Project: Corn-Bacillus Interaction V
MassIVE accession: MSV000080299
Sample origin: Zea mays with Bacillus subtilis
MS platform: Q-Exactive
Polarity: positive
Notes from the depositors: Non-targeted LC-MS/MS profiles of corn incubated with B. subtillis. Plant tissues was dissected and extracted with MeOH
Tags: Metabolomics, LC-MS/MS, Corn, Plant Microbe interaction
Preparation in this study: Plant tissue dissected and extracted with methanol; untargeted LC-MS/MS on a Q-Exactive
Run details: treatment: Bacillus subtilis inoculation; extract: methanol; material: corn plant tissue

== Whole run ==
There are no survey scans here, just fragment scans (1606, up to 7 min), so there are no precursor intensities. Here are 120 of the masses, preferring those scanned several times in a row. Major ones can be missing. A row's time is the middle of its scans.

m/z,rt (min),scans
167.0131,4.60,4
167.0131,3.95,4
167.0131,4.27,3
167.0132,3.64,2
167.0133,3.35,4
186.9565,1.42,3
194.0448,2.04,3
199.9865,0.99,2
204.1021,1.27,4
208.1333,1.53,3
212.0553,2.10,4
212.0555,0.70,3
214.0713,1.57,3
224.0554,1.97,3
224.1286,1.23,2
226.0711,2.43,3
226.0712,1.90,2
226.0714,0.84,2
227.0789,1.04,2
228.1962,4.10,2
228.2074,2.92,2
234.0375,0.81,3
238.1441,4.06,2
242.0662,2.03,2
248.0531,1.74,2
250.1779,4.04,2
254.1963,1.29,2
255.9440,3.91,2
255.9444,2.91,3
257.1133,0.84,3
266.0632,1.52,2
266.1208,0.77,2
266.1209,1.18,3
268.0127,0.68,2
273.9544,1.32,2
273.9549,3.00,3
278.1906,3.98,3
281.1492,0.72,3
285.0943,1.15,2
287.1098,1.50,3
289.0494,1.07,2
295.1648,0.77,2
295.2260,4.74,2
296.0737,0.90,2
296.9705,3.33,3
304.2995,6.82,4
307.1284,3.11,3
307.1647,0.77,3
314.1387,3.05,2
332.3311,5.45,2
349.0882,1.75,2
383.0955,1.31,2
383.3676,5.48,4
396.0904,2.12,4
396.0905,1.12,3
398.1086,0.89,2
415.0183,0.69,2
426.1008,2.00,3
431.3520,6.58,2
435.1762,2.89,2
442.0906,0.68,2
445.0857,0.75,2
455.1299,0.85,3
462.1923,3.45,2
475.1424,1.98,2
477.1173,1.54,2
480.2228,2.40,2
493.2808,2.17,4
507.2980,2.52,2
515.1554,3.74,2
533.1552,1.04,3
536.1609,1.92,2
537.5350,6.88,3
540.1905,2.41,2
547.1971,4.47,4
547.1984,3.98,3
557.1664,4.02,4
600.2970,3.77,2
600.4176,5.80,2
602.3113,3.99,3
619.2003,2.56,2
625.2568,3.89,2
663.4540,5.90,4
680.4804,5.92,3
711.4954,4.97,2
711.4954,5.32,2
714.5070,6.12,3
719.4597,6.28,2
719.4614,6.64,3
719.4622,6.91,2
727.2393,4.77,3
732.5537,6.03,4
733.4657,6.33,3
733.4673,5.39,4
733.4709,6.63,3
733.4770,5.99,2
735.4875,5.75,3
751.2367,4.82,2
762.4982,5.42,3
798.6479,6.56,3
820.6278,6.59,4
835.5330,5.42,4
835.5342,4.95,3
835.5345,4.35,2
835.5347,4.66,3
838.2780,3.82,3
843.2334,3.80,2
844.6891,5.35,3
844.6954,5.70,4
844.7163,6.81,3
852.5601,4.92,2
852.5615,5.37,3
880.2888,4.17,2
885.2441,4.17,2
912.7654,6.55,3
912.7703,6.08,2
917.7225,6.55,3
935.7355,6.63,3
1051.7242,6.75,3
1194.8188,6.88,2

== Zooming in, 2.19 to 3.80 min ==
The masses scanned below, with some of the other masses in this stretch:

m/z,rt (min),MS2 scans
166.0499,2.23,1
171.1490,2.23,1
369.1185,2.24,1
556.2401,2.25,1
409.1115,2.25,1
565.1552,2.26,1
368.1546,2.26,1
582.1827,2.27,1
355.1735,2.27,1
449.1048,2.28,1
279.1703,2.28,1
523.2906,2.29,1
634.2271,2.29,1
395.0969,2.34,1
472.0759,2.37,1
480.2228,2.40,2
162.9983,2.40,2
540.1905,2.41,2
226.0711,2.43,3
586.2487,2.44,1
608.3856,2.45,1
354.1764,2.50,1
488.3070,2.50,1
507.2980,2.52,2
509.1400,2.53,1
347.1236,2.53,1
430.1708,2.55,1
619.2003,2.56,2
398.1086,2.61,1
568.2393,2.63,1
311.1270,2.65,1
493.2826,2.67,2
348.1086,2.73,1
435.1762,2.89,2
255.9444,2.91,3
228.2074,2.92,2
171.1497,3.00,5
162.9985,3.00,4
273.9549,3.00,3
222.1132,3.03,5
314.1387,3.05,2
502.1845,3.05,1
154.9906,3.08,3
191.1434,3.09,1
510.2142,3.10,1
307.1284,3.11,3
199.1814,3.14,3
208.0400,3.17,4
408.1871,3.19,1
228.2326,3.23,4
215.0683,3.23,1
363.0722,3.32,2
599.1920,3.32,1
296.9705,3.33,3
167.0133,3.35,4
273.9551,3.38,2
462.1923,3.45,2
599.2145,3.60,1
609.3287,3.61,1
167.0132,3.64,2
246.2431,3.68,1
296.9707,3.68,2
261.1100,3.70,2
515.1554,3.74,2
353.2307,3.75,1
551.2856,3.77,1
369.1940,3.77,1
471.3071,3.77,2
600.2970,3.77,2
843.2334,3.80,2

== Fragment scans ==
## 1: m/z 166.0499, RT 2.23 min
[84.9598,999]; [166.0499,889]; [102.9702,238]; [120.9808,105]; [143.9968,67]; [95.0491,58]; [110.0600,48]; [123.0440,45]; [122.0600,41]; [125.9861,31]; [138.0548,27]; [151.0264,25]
Composition C8H8NO3+; not identified further. May be an in-source fragment. Much of the strong signal is not assigned to this ion.

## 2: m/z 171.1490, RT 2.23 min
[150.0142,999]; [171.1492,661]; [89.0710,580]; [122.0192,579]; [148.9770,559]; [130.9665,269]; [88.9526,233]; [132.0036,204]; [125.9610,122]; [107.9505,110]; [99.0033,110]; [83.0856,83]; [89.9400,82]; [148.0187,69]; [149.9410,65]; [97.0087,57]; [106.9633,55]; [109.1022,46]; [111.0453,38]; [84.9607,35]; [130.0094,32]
Tentative composition C9H19N2O+. This spectrum alone may not be enough to confirm it. Much of the strong signal is not assigned to this ion.

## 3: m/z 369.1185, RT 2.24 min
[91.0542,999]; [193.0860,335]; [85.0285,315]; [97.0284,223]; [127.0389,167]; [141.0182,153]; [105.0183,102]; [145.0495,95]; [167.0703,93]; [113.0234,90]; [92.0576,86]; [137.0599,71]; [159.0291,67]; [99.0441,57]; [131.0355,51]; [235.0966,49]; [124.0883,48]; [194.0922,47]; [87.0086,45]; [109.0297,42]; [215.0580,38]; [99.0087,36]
Likely formula C17H20O9 ([M+H]+, ion C17H21O9+). (p = 0.82).
Assigned peaks: 85.0285 C4H5O2+; 87.0086 C3H3O3+; 91.0542 C7H7+; 97.0284 C5H5O2+; 99.0441 C5H7O2+; 105.0183 C3H5O4+; 113.0234 C5H5O3+; 127.0389 C6H7O3+; 137.0599 C8H9O2+; 141.0182 C6H5O4+; 145.0495 C6H9O4+; 159.0291 C6H7O5+; 167.0703 C9H11O3+; 193.0860 C11H13O3+; 235.0966 C13H15O4+

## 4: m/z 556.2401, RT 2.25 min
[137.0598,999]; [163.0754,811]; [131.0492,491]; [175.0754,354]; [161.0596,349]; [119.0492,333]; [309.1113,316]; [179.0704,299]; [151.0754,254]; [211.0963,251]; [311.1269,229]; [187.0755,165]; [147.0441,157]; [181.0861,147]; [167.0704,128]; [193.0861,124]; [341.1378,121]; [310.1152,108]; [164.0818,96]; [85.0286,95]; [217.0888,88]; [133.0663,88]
[M+NH4]+ of C26H34O12; a weak lead is COc1cc(C(OC2OC(CO)C(O)C(O)C2O)C(CO)Oc2ccc(C=CCO)cc2OC)ccc1O or something close to it. (p = 0.53).
Assigned peaks: 85.0286 C4H5O2+; 119.0492 C8H7O+; 131.0492 C9H7O+; 137.0598 C8H9O2+; 147.0441 C9H7O2+; 151.0754 C9H11O2+; 161.0596 C10H9O2+; 163.0754 C10H11O2+; 167.0704 C9H11O3+; 175.0754 C11H11O2+; 179.0704 C10H11O3+; 181.0861 C10H13O3+; 187.0755 C12H11O2+; 193.0861 C11H13O3+; 211.0963 C11H15O4+

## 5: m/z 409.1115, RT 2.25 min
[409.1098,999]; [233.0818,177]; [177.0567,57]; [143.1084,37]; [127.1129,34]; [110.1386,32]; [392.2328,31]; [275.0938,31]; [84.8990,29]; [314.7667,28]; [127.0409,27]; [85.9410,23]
Composition C17H22NaO10+; not identified further. Another ion of the same compound would help confirm this.

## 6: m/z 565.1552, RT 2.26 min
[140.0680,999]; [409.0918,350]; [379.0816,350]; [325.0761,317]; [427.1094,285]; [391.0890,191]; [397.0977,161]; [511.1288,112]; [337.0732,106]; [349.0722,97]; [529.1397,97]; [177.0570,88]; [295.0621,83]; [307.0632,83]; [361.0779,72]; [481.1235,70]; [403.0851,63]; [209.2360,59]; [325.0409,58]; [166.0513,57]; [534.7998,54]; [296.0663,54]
Composition C26H29O14+; not identified further. This scan alone may not settle the call. Much of the strong signal is not assigned to this ion.

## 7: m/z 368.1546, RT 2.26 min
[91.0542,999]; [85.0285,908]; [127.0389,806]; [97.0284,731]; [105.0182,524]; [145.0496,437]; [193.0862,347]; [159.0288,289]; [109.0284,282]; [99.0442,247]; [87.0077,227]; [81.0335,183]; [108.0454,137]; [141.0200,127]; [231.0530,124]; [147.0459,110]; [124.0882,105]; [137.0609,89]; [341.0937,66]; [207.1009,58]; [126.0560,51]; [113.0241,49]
Likely formula C14H22O10 ([M+NH4]+, ion C14H26NO10+). (p = 0.85).
Assigned peaks: 81.0335 C5H5O+; 85.0285 C4H5O2+; 87.0077 C3H3O3+; 91.0542 C7H7+; 97.0284 C5H5O2+; 99.0442 C5H7O2+; 105.0182 C3H5O4+; 109.0284 C6H5O2+; 113.0241 C5H5O3+; 127.0389 C6H7O3+; 145.0496 C6H9O4+; 159.0288 C6H7O5+; 193.0862 C11H13O3+; 207.1009 C12H15O3+

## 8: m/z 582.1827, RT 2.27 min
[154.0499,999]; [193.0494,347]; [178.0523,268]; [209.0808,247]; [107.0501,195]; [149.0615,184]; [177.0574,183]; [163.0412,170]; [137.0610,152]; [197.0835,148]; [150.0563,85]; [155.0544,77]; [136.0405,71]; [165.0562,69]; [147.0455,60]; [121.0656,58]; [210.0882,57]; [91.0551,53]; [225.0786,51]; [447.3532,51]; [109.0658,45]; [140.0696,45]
Tentative composition C26H32NO14+. This scan alone may not settle the call. (p = 0.71).
Assigned peaks: 91.0551 C7H7+; 107.0501 C7H7O+; 121.0656 C8H9O+; 154.0499 C7H8NO3+; 177.0574 C13H7N+•; 193.0494 C10H9O4+; 197.0835 C13H11NO+•; 209.0808 C11H13O4+

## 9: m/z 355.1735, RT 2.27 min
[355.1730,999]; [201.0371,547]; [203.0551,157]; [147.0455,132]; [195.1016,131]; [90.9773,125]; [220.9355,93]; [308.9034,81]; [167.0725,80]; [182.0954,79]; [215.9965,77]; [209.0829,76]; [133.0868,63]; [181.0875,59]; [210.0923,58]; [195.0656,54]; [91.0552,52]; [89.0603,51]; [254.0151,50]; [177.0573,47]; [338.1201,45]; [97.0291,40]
Likely formula C16H28O7 ([M+Na]+, ion C16H28NaO7+). This scan alone may not settle the call. (p = 0.89).
Assigned peaks: 89.0603 C4H9O2+; 97.0291 C5H5O2+; 133.0868 C6H13O3+; 195.0656 C10H11O4+; 195.1016 C11H15O3+; 201.0371 C6H10NaO6+; 203.0551 C8H11O6+; 355.1730 precursor

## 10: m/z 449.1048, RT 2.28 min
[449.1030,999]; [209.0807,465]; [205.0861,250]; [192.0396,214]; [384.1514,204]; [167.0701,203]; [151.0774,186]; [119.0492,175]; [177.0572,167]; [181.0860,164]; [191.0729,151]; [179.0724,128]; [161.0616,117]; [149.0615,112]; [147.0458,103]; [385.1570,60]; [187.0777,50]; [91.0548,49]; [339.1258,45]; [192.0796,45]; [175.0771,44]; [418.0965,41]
Low-mass fragments fit 91.0548 C7H7+. Formula candidates: C20H22ClN4O4S+, score 0.10. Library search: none.

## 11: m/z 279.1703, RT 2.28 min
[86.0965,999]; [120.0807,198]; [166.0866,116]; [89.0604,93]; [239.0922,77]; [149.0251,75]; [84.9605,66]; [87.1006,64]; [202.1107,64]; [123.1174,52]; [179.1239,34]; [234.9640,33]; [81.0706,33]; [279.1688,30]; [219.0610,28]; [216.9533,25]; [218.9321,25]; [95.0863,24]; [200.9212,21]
Likely H-Leu-Phe-OH, CC(C)CC(N)C(=O)NC(Cc1ccccc1)C(=O)O or a close isomer (C15H22N2O3, [M+H]+). (p = 0.70). Class: Carboxylic acids and derivatives.
Assigned peaks: 86.0965 C5H12N+; 120.0807 C8H10N+; 123.1174 C9H15+; 166.0866 C9H12NO2+; 279.1688 precursor
Ranked candidates for C15H22N2O3 [M+H]+: H-Leu-Phe-OH, CC(C)CC(N)C(=O)NC(Cc1ccccc1)C(=O)O: 0.50; H-Ile-Phe, CCC(C)C(N)C(=O)NC(Cc1ccccc1)C(=O)O: 0.06; other: 0.44

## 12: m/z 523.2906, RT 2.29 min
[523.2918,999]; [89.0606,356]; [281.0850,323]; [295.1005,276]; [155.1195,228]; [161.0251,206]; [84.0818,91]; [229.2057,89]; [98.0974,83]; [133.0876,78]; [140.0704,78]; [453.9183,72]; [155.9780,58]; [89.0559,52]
Composition C29H39N4O5+; not identified further. This scan alone may not settle the call.

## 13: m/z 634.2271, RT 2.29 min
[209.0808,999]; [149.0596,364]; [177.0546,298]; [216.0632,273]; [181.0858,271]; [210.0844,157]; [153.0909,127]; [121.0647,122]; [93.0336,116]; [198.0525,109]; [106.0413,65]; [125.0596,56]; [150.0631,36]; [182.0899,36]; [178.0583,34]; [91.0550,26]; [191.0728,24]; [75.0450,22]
Low-mass fragments fit 125.0596 C7H9O2+, 121.0647 C8H9O+, 93.0336 C6H5O+. Formula: undetermined. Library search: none.

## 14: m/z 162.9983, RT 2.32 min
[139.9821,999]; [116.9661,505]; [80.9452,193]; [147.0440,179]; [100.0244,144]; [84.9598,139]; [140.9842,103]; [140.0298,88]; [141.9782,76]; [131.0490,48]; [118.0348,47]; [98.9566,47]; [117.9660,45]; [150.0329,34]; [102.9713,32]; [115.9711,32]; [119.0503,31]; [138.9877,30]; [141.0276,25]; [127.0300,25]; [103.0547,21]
Likely inorganic or metal-containing ion. (p = 0.80)

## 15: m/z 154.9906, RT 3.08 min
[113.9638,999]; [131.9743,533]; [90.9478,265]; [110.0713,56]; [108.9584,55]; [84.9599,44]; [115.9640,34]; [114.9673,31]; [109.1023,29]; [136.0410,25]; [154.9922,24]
Likely inorganic or metal-containing ion. (p = 0.80)

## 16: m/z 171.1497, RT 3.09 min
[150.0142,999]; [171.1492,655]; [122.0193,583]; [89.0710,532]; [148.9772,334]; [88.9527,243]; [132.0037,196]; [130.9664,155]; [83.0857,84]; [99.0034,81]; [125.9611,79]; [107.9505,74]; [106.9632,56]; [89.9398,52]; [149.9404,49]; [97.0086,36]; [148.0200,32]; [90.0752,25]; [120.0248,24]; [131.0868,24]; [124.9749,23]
Tentative composition C9H19N2O+. This spectrum alone may not be enough to confirm it. Much of the strong signal is not assigned to this ion.

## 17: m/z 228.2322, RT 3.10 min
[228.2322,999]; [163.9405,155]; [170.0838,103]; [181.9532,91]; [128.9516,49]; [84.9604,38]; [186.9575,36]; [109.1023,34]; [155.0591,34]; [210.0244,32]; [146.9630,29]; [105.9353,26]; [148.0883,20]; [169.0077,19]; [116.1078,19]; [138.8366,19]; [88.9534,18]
Likely inorganic or metal-containing ion. (p = 0.80)

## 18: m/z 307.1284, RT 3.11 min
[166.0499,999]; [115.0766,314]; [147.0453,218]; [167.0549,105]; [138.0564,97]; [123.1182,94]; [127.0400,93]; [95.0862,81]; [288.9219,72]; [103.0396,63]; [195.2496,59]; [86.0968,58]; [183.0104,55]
Low-mass fragments fit 103.0396 C4H7O3+, 95.0862 C7H11+, 86.0968 C5H12N+. Formula: undetermined. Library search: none.

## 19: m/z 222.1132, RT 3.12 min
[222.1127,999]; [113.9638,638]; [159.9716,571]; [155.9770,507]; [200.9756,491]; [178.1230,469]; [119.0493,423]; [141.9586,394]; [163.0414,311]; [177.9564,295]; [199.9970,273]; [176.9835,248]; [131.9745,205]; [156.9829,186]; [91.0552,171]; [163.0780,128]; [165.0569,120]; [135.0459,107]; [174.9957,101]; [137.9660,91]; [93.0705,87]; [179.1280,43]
Composition C12H16NO3+; not identified further. This scan alone may not settle the call. Much of the strong signal is not assigned to this ion.

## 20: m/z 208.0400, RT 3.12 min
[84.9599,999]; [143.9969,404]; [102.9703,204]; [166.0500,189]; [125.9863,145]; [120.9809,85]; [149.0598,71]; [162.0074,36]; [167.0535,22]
Reads as calcium adduct ion (CaC7H10N3O2+). This scan alone may not settle the call. (p = 0.72)

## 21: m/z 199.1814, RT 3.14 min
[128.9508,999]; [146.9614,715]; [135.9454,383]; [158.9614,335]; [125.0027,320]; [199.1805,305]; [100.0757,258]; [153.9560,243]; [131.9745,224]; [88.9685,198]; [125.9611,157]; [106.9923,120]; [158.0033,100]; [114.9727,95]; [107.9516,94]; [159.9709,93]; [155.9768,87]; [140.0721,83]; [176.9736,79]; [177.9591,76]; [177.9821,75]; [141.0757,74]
Tentative composition C11H23N2O+. This spectrum alone may not be enough to confirm it. Much of the strong signal is not assigned to this ion.

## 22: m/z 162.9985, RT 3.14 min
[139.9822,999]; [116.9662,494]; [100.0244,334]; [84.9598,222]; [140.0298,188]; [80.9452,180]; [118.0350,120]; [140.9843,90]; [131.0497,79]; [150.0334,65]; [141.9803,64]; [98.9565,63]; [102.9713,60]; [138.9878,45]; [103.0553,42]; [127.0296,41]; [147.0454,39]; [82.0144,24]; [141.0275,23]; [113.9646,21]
Likely inorganic or metal-containing ion. This scan alone may not settle the call. (p = 0.77)

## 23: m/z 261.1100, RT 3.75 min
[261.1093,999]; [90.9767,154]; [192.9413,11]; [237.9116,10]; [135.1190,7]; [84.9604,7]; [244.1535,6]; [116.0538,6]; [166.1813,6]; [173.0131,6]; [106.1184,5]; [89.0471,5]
Likely inorganic or metal-containing ion. (p = 0.80)

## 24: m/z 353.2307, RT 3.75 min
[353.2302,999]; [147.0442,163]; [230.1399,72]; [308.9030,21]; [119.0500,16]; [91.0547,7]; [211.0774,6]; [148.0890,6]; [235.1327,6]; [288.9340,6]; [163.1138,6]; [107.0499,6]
Tentative composition C20H33O5+. This scan alone may not settle the call. (p = 0.74).
Assigned peaks: 91.0547 C7H7+; 119.0500 C8H7O+; 147.0442 C9H7O2+; 353.2302 precursor

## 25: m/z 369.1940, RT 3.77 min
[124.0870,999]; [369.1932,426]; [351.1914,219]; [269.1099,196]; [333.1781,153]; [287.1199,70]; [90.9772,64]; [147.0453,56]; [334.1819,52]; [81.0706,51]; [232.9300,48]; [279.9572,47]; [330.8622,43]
Low-mass fragments fit 124.0870 C6H10N3+, 81.0706 C6H9+. Formula: undetermined. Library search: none.

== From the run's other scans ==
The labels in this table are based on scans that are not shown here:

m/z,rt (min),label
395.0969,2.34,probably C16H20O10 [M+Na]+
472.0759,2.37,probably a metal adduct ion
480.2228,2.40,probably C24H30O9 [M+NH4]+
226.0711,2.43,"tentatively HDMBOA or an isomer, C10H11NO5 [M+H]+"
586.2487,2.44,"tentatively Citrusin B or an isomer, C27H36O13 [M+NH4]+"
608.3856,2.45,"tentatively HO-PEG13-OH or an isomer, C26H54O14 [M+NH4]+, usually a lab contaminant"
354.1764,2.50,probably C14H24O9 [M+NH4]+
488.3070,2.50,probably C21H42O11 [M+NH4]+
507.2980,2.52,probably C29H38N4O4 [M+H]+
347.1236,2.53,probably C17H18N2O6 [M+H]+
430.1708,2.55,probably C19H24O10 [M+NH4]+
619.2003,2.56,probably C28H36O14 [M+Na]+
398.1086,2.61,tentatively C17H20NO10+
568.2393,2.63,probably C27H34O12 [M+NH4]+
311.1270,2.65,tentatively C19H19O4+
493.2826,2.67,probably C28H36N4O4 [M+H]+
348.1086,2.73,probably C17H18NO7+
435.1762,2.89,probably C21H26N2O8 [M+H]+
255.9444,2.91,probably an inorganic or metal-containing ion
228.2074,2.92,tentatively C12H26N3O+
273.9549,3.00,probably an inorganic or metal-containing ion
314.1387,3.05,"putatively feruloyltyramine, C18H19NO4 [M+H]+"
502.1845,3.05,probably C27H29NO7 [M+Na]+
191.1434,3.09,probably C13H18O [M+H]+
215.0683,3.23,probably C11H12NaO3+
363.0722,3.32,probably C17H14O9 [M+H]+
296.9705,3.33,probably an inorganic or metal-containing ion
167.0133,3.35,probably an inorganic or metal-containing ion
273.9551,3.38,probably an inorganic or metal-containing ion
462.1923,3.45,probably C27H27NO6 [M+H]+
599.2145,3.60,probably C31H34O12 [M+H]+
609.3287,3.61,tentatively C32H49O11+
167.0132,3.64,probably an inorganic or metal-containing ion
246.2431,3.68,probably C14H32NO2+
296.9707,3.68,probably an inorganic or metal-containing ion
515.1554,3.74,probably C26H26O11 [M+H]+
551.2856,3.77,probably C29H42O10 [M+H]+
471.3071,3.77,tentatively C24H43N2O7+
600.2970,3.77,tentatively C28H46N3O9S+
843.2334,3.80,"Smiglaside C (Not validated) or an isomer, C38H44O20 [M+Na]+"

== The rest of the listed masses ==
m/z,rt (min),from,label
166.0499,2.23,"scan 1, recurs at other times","probably C8H8NO3+ (the spectrum may be mixed) (perhaps background, or a peak's tail)"
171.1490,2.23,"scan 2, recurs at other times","tentatively C9H19N2O+ (the spectrum may be mixed) (perhaps background, or a peak's tail)"
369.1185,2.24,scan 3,probably C17H20O9 [M+H]+
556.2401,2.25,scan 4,"tentatively COc1cc(C(OC2OC(CO)C(O)C(O)C2O)C(CO)Oc2ccc(C=CCO)cc2OC)ccc1O or an isomer, C26H34O12 [M+NH4]+"
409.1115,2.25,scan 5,probably C17H22NaO10+
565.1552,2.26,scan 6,probably C26H29O14+ (the spectrum may be mixed)
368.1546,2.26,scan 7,probably C14H22O10 [M+NH4]+
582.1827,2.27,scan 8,tentatively C26H32NO14+
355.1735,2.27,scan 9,probably C16H28O7 [M+Na]+
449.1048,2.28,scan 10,unassigned
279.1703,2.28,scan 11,"likely H-Leu-Phe-OH or an isomer, C15H22N2O3 [M+H]+"
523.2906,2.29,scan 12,probably C29H39N4O5+
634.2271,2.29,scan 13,unassigned
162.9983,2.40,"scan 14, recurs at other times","probably an inorganic or metal-containing ion (perhaps background, or a peak's tail)"
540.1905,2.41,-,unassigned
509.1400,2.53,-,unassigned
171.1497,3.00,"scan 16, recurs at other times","tentatively C9H19N2O+ (the spectrum may be mixed) (perhaps background, or a peak's tail)"
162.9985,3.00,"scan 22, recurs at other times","probably an inorganic or metal-containing ion (perhaps background, or a peak's tail)"
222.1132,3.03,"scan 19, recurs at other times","probably C12H16NO3+ (the spectrum may be mixed) (perhaps background, or a peak's tail)"
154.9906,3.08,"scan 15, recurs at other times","probably an inorganic or metal-containing ion (perhaps background, or a peak's tail)"
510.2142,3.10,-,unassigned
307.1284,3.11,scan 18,unassigned
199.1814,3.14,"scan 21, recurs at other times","tentatively C11H23N2O+ (the spectrum may be mixed) (perhaps background, or a peak's tail)"
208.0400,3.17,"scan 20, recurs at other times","probably a calcium adduct ion (perhaps background, or a peak's tail)"
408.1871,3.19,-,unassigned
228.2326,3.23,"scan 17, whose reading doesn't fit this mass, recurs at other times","unassigned (perhaps background, or a peak's tail)"
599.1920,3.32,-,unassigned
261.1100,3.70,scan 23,probably an inorganic or metal-containing ion
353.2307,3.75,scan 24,tentatively C20H33O5+
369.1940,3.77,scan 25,unassigned